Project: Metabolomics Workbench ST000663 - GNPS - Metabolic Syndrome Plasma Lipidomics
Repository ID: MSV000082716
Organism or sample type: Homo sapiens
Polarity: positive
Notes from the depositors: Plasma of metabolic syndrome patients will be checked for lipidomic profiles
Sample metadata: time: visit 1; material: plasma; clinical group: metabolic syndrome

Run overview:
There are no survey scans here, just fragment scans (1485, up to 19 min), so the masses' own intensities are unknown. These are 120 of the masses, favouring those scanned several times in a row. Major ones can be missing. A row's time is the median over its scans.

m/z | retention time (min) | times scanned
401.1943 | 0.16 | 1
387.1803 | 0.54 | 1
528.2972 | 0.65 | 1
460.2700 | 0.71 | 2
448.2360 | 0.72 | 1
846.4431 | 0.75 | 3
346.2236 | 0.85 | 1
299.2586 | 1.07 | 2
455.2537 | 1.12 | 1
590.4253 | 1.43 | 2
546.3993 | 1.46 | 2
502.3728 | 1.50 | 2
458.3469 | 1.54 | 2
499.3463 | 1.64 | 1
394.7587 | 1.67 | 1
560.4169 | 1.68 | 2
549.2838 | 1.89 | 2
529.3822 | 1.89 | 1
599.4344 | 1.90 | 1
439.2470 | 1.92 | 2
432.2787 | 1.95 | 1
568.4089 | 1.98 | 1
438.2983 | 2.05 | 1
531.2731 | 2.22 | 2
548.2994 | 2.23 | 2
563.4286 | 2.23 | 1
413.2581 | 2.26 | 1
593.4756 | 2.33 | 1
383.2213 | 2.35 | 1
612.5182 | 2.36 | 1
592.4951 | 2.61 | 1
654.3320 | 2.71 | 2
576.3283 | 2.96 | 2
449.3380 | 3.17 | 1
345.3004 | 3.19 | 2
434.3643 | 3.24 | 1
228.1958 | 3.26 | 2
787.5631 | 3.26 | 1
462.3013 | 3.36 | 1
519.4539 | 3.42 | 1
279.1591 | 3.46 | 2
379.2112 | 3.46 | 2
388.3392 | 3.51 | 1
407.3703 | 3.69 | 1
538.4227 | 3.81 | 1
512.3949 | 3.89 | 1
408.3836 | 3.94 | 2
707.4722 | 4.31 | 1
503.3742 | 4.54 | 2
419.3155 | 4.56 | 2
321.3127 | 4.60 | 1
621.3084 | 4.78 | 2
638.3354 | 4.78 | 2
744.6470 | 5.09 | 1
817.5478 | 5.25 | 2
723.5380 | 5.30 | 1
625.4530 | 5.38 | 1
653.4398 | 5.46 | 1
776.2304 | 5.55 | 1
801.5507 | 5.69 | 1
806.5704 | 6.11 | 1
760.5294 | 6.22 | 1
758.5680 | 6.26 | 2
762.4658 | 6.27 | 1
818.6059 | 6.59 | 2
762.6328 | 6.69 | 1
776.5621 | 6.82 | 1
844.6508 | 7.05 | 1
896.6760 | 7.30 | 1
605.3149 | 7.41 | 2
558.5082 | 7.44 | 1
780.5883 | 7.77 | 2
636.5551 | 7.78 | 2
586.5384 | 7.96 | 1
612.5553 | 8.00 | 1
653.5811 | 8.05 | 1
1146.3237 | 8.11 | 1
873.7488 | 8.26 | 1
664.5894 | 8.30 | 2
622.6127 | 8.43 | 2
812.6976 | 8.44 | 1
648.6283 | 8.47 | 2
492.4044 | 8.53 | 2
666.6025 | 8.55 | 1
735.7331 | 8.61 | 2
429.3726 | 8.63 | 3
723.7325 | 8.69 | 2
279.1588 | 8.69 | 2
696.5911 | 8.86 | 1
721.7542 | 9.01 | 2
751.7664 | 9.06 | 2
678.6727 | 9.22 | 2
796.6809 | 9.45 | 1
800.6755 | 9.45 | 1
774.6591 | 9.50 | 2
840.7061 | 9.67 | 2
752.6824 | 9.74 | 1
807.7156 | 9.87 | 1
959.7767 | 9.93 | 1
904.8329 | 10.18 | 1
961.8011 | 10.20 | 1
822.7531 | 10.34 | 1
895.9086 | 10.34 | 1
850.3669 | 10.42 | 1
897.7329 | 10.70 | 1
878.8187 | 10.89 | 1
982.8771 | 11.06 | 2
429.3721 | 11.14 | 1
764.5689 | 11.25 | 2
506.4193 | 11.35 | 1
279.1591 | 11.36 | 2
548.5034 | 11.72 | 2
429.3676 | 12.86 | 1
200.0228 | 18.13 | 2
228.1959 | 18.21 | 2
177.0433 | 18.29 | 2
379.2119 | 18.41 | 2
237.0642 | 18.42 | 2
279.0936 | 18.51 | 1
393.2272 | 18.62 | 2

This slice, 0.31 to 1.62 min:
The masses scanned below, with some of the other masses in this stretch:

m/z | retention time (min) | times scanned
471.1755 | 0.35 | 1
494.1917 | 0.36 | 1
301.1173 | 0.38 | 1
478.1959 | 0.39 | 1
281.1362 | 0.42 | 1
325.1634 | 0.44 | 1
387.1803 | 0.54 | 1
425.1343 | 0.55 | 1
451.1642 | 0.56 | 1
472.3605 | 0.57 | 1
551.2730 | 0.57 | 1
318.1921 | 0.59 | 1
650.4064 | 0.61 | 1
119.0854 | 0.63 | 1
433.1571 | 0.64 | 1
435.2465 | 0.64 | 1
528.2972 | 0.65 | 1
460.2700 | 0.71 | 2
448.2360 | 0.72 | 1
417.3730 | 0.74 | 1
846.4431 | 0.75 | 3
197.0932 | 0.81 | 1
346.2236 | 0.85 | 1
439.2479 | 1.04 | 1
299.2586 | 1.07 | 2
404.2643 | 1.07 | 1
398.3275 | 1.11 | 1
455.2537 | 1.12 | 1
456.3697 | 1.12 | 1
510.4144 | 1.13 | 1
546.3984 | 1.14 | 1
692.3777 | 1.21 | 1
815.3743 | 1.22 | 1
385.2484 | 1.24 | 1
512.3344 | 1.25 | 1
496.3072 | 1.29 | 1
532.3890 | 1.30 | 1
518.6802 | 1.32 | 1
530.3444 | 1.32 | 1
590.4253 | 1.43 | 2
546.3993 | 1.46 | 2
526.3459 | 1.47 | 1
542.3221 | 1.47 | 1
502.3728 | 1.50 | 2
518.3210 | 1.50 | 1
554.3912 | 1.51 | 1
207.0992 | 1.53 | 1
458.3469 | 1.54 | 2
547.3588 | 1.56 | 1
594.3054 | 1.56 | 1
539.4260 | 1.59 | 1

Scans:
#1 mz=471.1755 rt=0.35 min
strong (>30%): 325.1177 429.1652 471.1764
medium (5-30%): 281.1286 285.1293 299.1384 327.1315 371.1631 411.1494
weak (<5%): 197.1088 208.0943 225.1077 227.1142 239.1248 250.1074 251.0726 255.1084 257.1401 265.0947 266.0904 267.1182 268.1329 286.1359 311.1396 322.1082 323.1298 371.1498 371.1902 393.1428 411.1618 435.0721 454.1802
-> Precursor loses C2H2O to 429.1652, C6H10O4 to 325.1177. No confident formula. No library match.

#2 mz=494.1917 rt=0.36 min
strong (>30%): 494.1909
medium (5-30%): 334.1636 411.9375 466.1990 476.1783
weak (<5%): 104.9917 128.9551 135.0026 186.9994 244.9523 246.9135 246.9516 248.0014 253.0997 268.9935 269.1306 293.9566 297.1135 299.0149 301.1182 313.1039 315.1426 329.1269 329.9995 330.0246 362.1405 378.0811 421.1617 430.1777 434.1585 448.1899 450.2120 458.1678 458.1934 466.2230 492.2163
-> Precursor loses CO to 466.1990, CH2O2 + H2O to 430.1777. Formula candidates: C17H38NO11P2+ 0.09. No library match.

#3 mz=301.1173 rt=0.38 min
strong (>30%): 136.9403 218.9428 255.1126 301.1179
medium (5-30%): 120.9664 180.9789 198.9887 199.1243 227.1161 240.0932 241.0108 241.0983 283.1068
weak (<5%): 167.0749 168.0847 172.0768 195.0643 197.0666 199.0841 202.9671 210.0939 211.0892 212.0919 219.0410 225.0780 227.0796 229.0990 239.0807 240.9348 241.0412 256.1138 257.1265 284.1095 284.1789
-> Precursor loses CH2O2 to 255.1126, C2H2O3 to 227.1161. No confident formula. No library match.

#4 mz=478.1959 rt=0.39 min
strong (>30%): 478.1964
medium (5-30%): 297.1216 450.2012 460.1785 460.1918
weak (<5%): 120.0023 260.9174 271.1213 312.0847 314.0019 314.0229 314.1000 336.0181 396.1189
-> Precursor loses CO to 450.2012. Tentative composition C26H28N3O6+. This scan alone may not settle the call.

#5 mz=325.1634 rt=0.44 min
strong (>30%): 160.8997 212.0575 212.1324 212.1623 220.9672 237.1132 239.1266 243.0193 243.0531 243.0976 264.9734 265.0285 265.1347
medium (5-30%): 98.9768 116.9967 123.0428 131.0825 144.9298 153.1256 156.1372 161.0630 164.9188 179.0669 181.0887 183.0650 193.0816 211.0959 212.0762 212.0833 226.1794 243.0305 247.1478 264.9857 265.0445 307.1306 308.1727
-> Tentative composition C15H26NaO6+. This spectrum alone may not be enough to confirm it.

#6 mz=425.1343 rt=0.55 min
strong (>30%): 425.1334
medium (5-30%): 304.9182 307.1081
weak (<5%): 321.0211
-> Tentative composition C22H26KO6+. Another ion of the same compound would help confirm this.

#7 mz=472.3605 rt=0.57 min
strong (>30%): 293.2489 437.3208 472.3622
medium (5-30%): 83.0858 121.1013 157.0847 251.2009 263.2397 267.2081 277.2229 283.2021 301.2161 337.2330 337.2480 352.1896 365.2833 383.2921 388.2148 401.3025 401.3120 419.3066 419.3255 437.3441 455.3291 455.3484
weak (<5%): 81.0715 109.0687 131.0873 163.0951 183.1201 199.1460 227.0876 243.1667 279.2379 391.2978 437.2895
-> Tentative composition C26H50NO6+. This scan alone may not settle the call.

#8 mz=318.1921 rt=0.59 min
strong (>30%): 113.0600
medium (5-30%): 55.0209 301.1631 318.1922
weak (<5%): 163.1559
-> Formula candidates: C15H28NO6+ 0.52. Under C15H28NO6+: assigned ions: 301.1631 C15H25O6+, 113.0600 C6H9O2+. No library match.

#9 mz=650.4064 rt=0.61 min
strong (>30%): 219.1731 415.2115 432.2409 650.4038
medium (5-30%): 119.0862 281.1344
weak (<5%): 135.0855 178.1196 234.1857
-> Low-mass fragments fit 119.0862 C9H11+. Formula candidates: C39H56NO7+ 0.23. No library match.

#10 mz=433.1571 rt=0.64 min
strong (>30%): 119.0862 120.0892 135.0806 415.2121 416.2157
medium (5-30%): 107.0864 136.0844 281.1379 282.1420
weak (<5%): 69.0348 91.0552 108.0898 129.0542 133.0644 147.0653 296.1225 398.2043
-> Low-mass fragments fit 119.0862 C9H11+, 107.0864 C8H11+. No confident formula. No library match.

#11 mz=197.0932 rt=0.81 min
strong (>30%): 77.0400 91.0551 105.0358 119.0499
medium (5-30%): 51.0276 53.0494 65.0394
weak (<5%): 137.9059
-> Low-mass fragments fit 91.0551 C7H7+, 65.0394 C5H5+. No confident formula. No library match.

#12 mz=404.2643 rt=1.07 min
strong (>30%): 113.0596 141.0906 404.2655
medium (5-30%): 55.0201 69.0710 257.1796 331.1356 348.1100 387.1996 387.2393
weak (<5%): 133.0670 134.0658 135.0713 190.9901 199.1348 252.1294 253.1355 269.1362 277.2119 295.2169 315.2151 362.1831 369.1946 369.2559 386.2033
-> Precursor loses NH3 to 387.2393. Formula candidates: C20H38NO7+ 0.64. If right, neutral C20H34O7, [M+NH4]+. Under C20H38NO7+: fragments: 387.2393 C20H35O7+, 141.0906 C8H13O2+, 113.0596 C6H9O2+. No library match.

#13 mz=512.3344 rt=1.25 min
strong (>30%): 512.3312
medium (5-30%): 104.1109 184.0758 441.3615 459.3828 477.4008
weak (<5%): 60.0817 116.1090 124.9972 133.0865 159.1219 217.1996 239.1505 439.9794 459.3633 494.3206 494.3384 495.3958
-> Low-mass fragments fit 133.0865 C6H13O3+, 60.0817 C3H10N+. No confident formula. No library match.

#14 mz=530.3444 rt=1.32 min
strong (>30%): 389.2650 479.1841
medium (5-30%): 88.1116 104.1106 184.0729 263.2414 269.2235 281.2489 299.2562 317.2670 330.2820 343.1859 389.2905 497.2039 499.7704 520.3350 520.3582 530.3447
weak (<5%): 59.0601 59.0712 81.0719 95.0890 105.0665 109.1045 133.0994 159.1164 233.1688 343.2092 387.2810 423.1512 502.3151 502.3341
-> Tentative composition C24H53NO9P+. Another ion of the same compound would help confirm this.

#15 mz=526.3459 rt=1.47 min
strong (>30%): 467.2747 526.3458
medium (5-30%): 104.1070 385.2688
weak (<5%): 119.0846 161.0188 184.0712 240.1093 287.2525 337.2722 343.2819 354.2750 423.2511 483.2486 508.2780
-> Precursor loses C3H9N to 467.2747. Low-mass fragments fit 104.1070 C5H14NO+. No confident formula. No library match.

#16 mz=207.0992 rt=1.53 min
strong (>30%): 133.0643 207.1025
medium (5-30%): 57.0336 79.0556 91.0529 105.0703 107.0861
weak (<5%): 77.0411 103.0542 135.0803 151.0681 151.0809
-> Low-mass fragments fit 107.0861 C8H11+, 57.0336 C3H5O+. No confident formula. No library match.

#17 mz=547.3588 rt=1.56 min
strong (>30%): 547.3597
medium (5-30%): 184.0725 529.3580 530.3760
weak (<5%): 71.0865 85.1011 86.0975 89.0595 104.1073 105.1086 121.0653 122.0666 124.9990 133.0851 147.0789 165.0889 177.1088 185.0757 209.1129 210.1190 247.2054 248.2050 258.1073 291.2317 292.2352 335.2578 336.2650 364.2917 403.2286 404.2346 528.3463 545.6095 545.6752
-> Low-mass fragments fit 121.0653 C8H9O+, 104.1073 C5H14NO+, 89.0595 C4H9O2+, 86.0975 C5H12N+. No confident formula. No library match.

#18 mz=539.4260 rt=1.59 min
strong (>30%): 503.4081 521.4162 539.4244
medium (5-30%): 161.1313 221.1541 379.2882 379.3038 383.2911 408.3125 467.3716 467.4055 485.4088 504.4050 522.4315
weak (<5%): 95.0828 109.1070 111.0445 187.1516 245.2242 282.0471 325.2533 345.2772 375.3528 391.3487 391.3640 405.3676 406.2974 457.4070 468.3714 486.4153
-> Precursor loses H2O to 521.4162, 2 H2O to 503.4081. No confident formula. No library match.

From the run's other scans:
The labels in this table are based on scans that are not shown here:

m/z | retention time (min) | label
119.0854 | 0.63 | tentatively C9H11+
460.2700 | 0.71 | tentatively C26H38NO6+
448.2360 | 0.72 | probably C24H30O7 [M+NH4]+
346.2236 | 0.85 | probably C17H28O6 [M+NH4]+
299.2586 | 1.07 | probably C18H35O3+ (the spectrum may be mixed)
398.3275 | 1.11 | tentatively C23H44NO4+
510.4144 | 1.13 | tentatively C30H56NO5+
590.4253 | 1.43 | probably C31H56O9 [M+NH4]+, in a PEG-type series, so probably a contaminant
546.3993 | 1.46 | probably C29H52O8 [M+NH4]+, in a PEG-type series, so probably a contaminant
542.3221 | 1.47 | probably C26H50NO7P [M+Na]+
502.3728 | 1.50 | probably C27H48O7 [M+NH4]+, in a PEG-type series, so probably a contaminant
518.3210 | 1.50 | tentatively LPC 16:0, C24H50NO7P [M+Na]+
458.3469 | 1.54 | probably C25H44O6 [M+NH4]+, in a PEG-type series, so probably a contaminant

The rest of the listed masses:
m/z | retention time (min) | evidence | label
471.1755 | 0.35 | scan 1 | unlabelled
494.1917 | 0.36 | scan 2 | unlabelled
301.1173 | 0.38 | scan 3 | unlabelled
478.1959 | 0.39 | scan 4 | tentatively C26H28N3O6+
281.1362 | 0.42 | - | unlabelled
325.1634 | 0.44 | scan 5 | tentatively C15H26NaO6+
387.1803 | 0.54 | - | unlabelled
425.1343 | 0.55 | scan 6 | tentatively C22H26KO6+
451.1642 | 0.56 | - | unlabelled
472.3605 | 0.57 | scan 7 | tentatively C26H50NO6+
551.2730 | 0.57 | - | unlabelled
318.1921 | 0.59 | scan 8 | unlabelled
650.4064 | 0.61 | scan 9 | unlabelled
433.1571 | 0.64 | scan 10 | unlabelled
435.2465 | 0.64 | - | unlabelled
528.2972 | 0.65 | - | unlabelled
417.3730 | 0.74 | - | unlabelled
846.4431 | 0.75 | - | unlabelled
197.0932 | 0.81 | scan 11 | unlabelled
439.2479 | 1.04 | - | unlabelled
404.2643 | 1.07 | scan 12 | unlabelled
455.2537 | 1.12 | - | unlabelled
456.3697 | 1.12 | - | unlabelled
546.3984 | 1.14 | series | probably a PEG-type polymer or detergent, one of a series 44.026 Da apart in neutral mass
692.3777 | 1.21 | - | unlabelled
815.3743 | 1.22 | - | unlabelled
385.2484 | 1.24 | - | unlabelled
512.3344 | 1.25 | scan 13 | unlabelled
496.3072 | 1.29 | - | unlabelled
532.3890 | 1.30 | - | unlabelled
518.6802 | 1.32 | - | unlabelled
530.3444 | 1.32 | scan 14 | tentatively C24H53NO9P+
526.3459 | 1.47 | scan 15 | unlabelled
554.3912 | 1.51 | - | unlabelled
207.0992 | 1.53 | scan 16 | unlabelled
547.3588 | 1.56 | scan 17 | unlabelled
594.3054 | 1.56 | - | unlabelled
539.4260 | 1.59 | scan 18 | unlabelled